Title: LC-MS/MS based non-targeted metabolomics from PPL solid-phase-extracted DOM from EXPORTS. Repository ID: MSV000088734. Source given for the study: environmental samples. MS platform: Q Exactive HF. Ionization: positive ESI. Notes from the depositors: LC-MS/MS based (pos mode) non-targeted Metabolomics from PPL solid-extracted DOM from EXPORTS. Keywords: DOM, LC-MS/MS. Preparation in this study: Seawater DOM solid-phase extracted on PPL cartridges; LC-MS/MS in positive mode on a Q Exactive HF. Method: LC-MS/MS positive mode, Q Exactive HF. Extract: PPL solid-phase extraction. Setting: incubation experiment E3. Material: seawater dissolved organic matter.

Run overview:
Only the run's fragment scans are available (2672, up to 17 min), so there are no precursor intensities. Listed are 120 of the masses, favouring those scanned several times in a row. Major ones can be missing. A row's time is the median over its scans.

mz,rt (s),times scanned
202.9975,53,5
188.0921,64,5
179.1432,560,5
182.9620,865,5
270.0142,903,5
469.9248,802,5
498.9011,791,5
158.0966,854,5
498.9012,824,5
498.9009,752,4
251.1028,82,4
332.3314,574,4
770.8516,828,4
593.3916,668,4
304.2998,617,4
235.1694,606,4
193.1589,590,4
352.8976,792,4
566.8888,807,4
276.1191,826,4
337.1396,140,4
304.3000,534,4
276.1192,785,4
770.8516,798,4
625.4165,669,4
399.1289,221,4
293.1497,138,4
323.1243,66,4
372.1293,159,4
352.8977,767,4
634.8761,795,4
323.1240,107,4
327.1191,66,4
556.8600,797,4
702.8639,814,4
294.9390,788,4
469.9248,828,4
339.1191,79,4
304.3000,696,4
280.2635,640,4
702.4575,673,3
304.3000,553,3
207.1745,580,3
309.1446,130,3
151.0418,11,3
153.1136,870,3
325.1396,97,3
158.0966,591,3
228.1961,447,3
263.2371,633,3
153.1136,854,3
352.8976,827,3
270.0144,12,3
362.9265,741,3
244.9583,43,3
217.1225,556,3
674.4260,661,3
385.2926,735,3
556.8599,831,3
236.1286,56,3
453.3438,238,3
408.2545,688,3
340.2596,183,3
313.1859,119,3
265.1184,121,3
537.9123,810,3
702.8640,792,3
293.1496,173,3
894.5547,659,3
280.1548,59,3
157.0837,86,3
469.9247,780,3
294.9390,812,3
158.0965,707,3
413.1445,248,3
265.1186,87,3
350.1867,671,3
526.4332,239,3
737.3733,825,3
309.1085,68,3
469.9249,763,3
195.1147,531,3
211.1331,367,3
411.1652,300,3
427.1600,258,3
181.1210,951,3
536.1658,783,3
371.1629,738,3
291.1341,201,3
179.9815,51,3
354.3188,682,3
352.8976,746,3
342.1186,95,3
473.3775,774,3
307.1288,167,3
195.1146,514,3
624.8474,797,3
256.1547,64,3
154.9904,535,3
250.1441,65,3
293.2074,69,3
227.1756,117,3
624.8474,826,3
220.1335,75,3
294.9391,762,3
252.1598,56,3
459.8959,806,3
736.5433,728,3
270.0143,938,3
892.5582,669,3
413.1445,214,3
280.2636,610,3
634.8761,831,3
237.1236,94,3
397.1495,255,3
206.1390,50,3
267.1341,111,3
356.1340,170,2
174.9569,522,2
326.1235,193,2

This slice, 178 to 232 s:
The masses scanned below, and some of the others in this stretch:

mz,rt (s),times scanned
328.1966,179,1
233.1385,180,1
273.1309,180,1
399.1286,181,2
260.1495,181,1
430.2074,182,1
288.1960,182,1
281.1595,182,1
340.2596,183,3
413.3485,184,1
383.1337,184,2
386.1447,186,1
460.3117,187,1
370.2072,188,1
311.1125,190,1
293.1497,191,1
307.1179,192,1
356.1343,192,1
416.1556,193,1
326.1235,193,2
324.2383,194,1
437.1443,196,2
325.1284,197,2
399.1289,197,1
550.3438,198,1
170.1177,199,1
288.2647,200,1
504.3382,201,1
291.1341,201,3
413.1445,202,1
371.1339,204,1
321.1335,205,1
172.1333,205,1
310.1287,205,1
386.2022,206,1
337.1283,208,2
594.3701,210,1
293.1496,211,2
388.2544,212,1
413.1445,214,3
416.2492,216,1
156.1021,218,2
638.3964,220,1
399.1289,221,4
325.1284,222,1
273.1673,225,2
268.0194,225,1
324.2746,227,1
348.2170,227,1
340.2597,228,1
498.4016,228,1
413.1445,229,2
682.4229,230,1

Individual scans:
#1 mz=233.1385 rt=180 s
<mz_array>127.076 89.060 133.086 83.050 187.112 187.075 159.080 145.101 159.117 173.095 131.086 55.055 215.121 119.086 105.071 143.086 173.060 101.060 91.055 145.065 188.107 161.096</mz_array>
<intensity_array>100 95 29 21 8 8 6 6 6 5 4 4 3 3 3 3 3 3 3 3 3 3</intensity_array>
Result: Ion C11H21O5+, likely [M+H]+ of C11H20O5; structure open.
Assigned peaks: 133.086 C6H13O3+ loss of C5H8O2; 127.076 C7H11O2+ loss of C4H10O3; 89.060 C4H9O2+ loss of C7H12O3; 83.050 C5H7O+ loss of C6H14O4

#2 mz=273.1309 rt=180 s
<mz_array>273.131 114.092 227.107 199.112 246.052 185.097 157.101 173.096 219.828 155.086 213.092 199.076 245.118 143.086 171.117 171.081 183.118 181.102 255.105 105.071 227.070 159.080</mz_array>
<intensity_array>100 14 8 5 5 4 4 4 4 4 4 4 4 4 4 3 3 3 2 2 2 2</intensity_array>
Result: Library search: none. Formula: undetermined. Fragments with one fitting formula: 157.101 C12H13+, 155.086 C12H11+, 143.086 C11H11+, 114.092 C6H12NO+, 105.071 C8H9+.

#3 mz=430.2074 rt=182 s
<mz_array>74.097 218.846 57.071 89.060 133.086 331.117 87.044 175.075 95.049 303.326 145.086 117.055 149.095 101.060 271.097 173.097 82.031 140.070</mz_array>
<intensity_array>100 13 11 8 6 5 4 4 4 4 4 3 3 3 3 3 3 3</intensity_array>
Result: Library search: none. Formula: undetermined. Fragments with one fitting formula: 89.060 C4H9O2+, 74.097 C4H12N+, 57.071 C4H9+.

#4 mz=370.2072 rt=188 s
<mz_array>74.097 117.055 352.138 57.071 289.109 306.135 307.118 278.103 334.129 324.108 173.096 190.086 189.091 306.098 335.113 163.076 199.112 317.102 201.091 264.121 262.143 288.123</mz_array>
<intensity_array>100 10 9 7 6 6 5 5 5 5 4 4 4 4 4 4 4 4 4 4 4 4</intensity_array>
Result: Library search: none. Candidate ion formulas, none certain: C15H32NO9+ 0.61. If C15H32NO9+: fragment formulas: 189.091 C12H13O2+, 173.096 C12H13O+, 163.076 C10H11O2+, 117.055 C5H9O3+, 57.071 C4H9+.

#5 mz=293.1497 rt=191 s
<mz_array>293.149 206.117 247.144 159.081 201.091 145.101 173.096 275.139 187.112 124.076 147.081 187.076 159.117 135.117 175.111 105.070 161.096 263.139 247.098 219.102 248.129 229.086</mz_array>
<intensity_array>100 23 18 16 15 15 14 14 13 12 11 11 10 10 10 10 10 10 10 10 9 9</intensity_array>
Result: Ion formula probably C15H21N2O4+. This scan alone may not settle the call.
Assigned peaks: 293.149 C15H21N2O4+ precursor; 263.139 C14H19N2O3+ loss of CH2O; 248.129 C14H18NO3+ loss of CH3NO; 247.144 C14H19N2O2+ loss of CH2O2; 247.098 C14H15O4+ loss of CH6N2; 229.086 C14H13O3+; 219.102 C13H15O3+ loss of C2H6N2O; 206.117 C12H16NO2+ loss of C3H5NO2; 201.091 C13H13O2+ loss of C2H8N2O2; 187.112 C13H15O+ loss of C2H6N2O3; 187.076 C12H11O2+ loss of C3H10N2O2; 175.111 C12H15O+ loss of C3H6N2O3; 173.096 C12H13O+ loss of C3H8N2O3; 161.096 C11H13O+ loss of C4H8N2O3; 159.117 C12H15+ loss of C3H6N2O4; 159.081 C11H11O+ loss of C4H10N2O3; 147.081 C10H11O+ loss of C5H10N2O3; 145.101 C11H13+ loss of C4H8N2O4; 135.117 C10H15+ loss of C5H6N2O4; 124.076 C7H10NO+ loss of C8H11NO3; 105.070 C8H9+ loss of C7H12N2O4

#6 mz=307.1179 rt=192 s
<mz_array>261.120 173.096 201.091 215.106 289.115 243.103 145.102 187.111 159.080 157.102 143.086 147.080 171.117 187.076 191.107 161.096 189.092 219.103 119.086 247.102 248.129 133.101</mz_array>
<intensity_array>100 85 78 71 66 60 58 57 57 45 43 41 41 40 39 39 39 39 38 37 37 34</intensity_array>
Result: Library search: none. Formula: undetermined. Mass differences fit CH2O2 + H2O to 243.103. Fragments with one fitting formula: 171.117 C13H15+, 161.096 C11H13O+, 157.102 C12H13+, 145.102 C11H13+, 143.086 C11H11+, 133.101 C10H13+, 119.086 C9H11+.

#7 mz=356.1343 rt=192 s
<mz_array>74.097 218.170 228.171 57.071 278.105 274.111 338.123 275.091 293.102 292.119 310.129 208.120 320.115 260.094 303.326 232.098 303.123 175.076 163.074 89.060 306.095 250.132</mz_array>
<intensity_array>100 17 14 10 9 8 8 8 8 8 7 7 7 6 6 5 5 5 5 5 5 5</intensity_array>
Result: Ion formula probably C16H22NO8+.
Assigned peaks: 320.115 C16H18NO6+ loss of 2 H2O; 310.129 C15H20NO6+ loss of CH2O2; 292.119 C15H18NO5+ loss of CH2O2 + H2O; 275.091 C15H15O5+; 232.098 C13H14NO3+ loss of C3H8O5; 208.120 C8H18NO5+ loss of C8H4O3; 175.076 C11H11O2+ loss of C5H11NO6; 89.060 C4H9O2+; 74.097 C4H12N+; 57.071 C4H9+

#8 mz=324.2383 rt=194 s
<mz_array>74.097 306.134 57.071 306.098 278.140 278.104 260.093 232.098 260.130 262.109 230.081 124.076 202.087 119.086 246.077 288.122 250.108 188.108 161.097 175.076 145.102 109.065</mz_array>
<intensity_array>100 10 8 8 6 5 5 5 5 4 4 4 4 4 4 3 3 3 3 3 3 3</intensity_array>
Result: Ion formula probably C15H34NO6+.
Assigned peaks: 74.097 C4H12N+; 57.071 C4H9+

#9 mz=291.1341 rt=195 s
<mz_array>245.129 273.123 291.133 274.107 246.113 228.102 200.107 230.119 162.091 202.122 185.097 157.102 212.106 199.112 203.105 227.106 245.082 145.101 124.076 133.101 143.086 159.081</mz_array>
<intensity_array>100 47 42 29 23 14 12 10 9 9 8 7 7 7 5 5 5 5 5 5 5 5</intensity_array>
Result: The ion is C15H19N2O4+.
Assigned peaks: 291.133 C15H19N2O4+ precursor; 274.107 C15H16NO4+ loss of NH3; 246.113 C14H16NO3+ loss of CH3NO; 245.129 C14H17N2O2+ loss of CH2O2; 245.082 C14H13O4+ loss of CH6N2; 230.119 C14H16NO2+ loss of CH3NO2; 228.102 C14H14NO2+ loss of CH5NO2; 202.122 C13H16NO+ loss of C2H3NO3; 200.107 C13H14NO+ loss of C2H5NO3; 199.112 C14H15O+ loss of CH4N2O3; 185.097 C13H13O+ loss of C2H6N2O3; 162.091 C10H12NO+ loss of C5H7NO3; 159.081 C11H11O+ loss of C4H8N2O3; 157.102 C12H13+ loss of C3H6N2O4; 145.101 C11H13+ loss of C4H6N2O4; 143.086 C11H11+ loss of C4H8N2O4; 133.101 C10H13+ loss of C5H6N2O4; 124.076 C7H10NO+ loss of C8H9NO3

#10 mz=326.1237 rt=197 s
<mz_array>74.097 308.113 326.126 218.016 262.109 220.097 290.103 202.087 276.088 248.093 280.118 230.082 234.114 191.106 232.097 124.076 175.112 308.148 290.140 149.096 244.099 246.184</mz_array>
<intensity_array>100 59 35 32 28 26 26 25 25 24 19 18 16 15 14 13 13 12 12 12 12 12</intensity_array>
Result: Ion C15H20NO7+, likely [M+H]+ of C15H19NO7; structure open.
Assigned peaks: 326.126 C15H20NO7+ precursor; 308.113 C15H18NO6+ loss of H2O; 290.103 C15H16NO5+ loss of 2 H2O; 280.118 C14H18NO5+ loss of CH2O2; 276.088 C14H14NO5+; 262.109 C14H16NO4+ loss of CH2O2 + H2O; 248.093 C13H14NO4+ loss of C2H6O3; 244.099 C14H14NO3+; 234.114 C13H16NO3+ loss of C2H4O4; 232.097 C13H14NO3+ loss of C2H6O4; 230.082 C13H12NO3+; 220.097 C12H14NO3+ loss of C3H6O4; 202.087 C12H12NO2+ loss of C3H8O5; 191.106 C12H15O2+ loss of C3H5NO5; 175.112 C12H15O+ loss of C3H5NO6; 149.096 C10H13O+ loss of C5H7NO6; 124.076 C7H10NO+; 74.097 C4H12N+

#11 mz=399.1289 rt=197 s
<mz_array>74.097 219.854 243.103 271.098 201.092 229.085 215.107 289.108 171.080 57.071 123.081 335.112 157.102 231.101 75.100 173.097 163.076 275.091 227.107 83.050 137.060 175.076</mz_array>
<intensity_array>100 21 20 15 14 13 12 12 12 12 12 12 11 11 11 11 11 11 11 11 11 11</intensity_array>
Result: Ion C18H23O10+, likely [M+H]+ of C18H22O10; structure open. This scan alone may not settle the call.
Assigned peaks: 289.108 C16H17O5+ loss of C2H6O5; 275.091 C15H15O5+ loss of C3H8O5; 271.098 C16H15O4+; 243.103 C15H15O3+ loss of C3H8O7; 227.107 C15H15O2+ loss of C3H8O8; 215.107 C14H15O2+ loss of C4H8O8; 201.092 C13H13O2+ loss of C5H10O8; 175.076 C11H11O2+; 173.097 C12H13O+; 171.080 C12H11O+; 163.076 C10H11O2+; 157.102 C12H13+; 137.060 C8H9O2+; 123.081 C8H11O+; 83.050 C5H7O+; 57.071 C4H9+

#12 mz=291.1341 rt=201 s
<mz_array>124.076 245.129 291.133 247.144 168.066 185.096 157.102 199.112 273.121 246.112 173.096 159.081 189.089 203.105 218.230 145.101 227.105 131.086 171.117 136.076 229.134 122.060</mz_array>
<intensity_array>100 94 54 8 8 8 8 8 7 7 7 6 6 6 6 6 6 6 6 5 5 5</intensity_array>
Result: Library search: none. Candidate ion formulas, none certain: C15H19N2O4+ 0.95. If right, neutral C15H18N2O4, [M+H]+. If C15H19N2O4+: fragments: 247.144 C14H19N2O2+, 245.129 C14H17N2O2+, 229.134 C14H17N2O+, 199.112 C14H15O+, 185.096 C13H13O+, 173.096 C12H13O+, 171.117 C13H15+, 168.066 C8H10NO3+, 159.081 C11H11O+, 157.102 C12H13+, 145.101 C11H13+, 136.076 C8H10NO+, 131.086 C10H11+, 124.076 C7H10NO+, 122.060 C7H8NO+. Mass differences fit CH2O2 to 245.129.

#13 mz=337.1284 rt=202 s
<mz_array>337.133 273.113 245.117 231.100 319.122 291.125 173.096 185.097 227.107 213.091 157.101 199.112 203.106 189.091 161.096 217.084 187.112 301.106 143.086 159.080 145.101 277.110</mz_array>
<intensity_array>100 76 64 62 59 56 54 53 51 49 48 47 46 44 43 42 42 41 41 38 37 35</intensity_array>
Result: Ion C17H21O7+, likely [M+H]+ of C17H20O7; structure open.
Assigned peaks: 337.133 C17H21O7+ precursor; 273.113 C16H17O4+ loss of CH2O2 + H2O; 245.117 C15H17O3+ loss of C2H4O4; 227.107 C15H15O2+ loss of C2H6O5; 213.091 C14H13O2+ loss of C3H8O5; 199.112 C14H15O+ loss of C3H6O6; 189.091 C12H13O2+ loss of C5H8O5; 187.112 C13H15O+ loss of C4H6O6; 185.097 C13H13O+ loss of C4H8O6; 173.096 C12H13O+ loss of C5H8O6; 161.096 C11H13O+ loss of C6H8O6; 159.080 C11H11O+ loss of C6H10O6; 157.101 C12H13+ loss of C5H8O7; 145.101 C11H13+ loss of C6H8O7; 143.086 C11H11+ loss of C6H10O7

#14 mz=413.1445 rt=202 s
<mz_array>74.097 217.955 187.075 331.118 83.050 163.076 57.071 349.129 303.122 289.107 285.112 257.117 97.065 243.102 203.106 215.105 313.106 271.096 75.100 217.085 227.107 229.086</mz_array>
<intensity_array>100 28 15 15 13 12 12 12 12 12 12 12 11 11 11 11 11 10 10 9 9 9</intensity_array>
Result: Ion C19H25O10+, likely [M+H]+ of C19H24O10; structure open.

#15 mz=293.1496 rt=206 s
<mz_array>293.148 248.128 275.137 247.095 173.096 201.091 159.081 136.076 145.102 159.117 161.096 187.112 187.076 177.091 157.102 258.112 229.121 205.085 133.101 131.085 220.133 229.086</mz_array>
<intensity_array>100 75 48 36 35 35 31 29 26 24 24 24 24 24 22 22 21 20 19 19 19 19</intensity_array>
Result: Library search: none. Formula: undetermined. Mass differences fit H2O + NH3 to 258.112, CH3NO to 248.128. Fragments with one fitting formula: 159.117 C12H15+, 157.102 C12H13+, 145.102 C11H13+, 136.076 C8H10NO+, 133.101 C10H13+, 131.085 C10H11+.

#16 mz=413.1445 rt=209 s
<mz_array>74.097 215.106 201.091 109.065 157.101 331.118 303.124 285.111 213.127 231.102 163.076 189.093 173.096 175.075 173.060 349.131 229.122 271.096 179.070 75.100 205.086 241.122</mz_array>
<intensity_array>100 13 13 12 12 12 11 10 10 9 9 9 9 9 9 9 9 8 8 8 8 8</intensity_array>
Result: The ion is C19H25O10+. This scan alone may not settle the call. Some main peaks are unassigned, so the spectrum may be mixed.

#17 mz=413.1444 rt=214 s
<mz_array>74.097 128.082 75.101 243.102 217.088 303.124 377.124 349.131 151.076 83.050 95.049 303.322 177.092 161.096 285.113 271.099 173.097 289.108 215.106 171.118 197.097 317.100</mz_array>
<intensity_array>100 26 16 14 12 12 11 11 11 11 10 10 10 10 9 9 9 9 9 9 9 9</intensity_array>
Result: Ion C19H25O10+, likely [M+H]+ of C19H24O10; structure open.

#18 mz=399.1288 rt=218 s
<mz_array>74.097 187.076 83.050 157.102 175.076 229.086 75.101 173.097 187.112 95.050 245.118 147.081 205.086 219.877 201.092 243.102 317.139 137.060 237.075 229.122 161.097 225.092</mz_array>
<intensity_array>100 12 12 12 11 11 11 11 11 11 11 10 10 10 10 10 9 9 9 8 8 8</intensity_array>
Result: Ion formula probably C18H23O10+. This scan alone may not settle the call.
Assigned peaks: 245.118 C15H17O3+ loss of C3H6O7; 243.102 C15H15O3+ loss of C3H8O7; 229.086 C14H13O3+ loss of C4H10O7; 225.092 C15H13O2+; 205.086 C12H13O3+ loss of C6H10O7; 201.092 C13H13O2+ loss of C5H10O8; 187.112 C13H15O+; 187.076 C12H11O2+; 175.076 C11H11O2+; 173.097 C12H13O+; 161.097 C11H13O+; 157.102 C12H13+; 147.081 C10H11O+; 137.060 C8H9O2+; 95.050 C6H7O+; 83.050 C5H7O+

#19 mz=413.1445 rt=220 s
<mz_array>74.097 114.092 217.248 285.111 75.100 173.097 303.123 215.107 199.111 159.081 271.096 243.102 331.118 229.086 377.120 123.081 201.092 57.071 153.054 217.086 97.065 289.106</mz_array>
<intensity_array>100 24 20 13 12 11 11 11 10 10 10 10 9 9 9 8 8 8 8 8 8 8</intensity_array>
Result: The ion is C19H25O10+. This scan alone may not settle the call. Some main peaks are unassigned, so the spectrum may be mixed.

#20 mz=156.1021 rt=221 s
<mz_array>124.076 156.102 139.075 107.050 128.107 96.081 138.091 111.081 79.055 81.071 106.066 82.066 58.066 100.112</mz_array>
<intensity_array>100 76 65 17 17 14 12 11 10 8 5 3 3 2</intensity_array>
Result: The ion is C8H14NO2+.
Assigned peaks: 156.102 C8H14NO2+ precursor; 139.075 C8H11O2+ loss of NH3; 138.091 C8H12NO+ loss of H2O; 128.107 C7H14NO+ loss of CO; 124.076 C7H10NO+ loss of CH4O; 111.081 C7H11O+ loss of CH3NO; 107.050 C7H7O+; 106.066 C7H8N+; 96.081 C6H10N+ loss of C2H4O2; 81.071 C6H9+ loss of C2H5NO2; 79.055 C6H7+ loss of C2H7NO2

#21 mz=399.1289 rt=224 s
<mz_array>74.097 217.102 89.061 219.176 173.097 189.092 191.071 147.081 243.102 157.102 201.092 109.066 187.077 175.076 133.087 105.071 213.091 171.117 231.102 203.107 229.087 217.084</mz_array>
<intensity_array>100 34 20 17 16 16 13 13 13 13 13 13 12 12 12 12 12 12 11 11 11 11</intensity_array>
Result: Ion formula probably C18H23O10+. This scan alone may not settle the call.
Assigned peaks: 243.102 C15H15O3+ loss of C3H8O7; 231.102 C14H15O3+ loss of C4H8O7; 229.087 C14H13O3+ loss of C4H10O7; 217.102 C17H13+; 213.091 C14H13O2+ loss of C4H10O8; 203.107 C13H15O2+ loss of C5H8O8; 201.092 C13H13O2+ loss of C5H10O8; 191.071 C11H11O3+; 189.092 C12H13O2+; 187.077 C12H11O2+; 175.076 C11H11O2+; 173.097 C12H13O+; 171.117 C13H15+; 157.102 C12H13+; 147.081 C10H11O+; 133.087 C6H13O3+; 109.066 C7H9O+; 105.071 C8H9+; 89.061 C4H9O2+

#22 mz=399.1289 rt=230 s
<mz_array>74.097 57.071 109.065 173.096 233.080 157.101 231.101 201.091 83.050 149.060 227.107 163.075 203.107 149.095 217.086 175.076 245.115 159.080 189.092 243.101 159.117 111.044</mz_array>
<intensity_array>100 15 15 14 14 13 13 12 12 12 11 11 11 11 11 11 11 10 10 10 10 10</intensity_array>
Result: Ion C18H23O10+, likely [M+H]+ of C18H22O10; structure open. This scan alone may not settle the call.
Assigned peaks: 227.107 C15H15O2+ loss of C3H8O8; 217.086 C13H13O3+ loss of C5H10O7; 203.107 C13H15O2+ loss of C5H8O8; 201.091 C13H13O2+ loss of C5H10O8; 189.092 C12H13O2+; 175.076 C11H11O2+; 173.096 C12H13O+; 163.075 C10H11O2+; 159.117 C12H15+; 159.080 C11H11O+; 157.101 C12H13+; 149.060 C9H9O2+; 111.044 C6H7O2+; 109.065 C7H9O+; 83.050 C5H7O+; 57.071 C4H9+

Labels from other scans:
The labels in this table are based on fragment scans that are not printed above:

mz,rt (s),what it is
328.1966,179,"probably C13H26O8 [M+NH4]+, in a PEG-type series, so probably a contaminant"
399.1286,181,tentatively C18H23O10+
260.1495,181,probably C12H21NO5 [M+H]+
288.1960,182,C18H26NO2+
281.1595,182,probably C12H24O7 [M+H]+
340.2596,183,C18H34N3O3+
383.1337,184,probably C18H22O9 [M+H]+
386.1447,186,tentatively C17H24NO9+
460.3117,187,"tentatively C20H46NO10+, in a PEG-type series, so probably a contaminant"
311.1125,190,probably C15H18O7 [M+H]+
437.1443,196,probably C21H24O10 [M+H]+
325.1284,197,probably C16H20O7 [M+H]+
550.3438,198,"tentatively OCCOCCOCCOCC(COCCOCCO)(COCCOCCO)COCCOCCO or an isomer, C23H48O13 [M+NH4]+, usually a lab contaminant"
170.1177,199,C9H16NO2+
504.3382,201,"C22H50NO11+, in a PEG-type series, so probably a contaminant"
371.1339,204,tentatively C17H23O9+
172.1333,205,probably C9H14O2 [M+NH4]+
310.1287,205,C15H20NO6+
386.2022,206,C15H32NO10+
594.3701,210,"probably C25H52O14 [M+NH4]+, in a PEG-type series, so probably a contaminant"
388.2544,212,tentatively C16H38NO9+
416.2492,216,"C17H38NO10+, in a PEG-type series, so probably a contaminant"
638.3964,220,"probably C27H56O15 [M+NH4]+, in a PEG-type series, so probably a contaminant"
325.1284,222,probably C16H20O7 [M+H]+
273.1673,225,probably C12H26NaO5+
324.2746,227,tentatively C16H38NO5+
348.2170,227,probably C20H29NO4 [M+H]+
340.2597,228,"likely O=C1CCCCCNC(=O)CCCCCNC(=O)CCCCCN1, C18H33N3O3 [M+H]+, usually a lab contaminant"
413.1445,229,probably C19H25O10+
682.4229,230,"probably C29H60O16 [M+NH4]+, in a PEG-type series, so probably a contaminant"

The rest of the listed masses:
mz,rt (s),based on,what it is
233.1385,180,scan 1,probably C11H20O5 [M+H]+
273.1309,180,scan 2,no label
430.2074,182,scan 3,no label
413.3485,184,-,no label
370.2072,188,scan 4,no label
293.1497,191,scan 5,tentatively C15H21N2O4+
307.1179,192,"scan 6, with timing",probably [M+H-H2O]+ of the molecule that gives 325.1284 (C16H20O7)
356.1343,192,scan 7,tentatively C16H22NO8+
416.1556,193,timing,probably [M+NH4]+ of the molecule that gives 399.1289 (C18H22O10)
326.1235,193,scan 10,probably C15H19NO7 [M+H]+
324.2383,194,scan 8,tentatively C15H34NO6+
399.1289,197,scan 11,probably C18H22O10 [M+H]+
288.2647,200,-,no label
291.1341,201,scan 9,C15H19N2O4+
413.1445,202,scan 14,probably C19H24O10 [M+H]+
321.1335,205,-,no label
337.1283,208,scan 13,probably C17H20O7 [M+H]+
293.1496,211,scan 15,no label
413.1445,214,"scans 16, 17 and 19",probably C19H24O10 [M+H]+
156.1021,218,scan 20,C8H14NO2+
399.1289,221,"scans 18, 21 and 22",probably C18H22O10 [M+H]+
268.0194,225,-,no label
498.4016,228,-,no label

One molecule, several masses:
- At 197 s, 2 masses probably come from one molecule, C16H20O7: 325.1284 [M+H]+ and 307.1179 [M+H-H2O]+.
- At 197 s, 2 masses probably come from one molecule, C18H22O10: 399.1289 [M+H]+ and 416.1556 [M+NH4]+.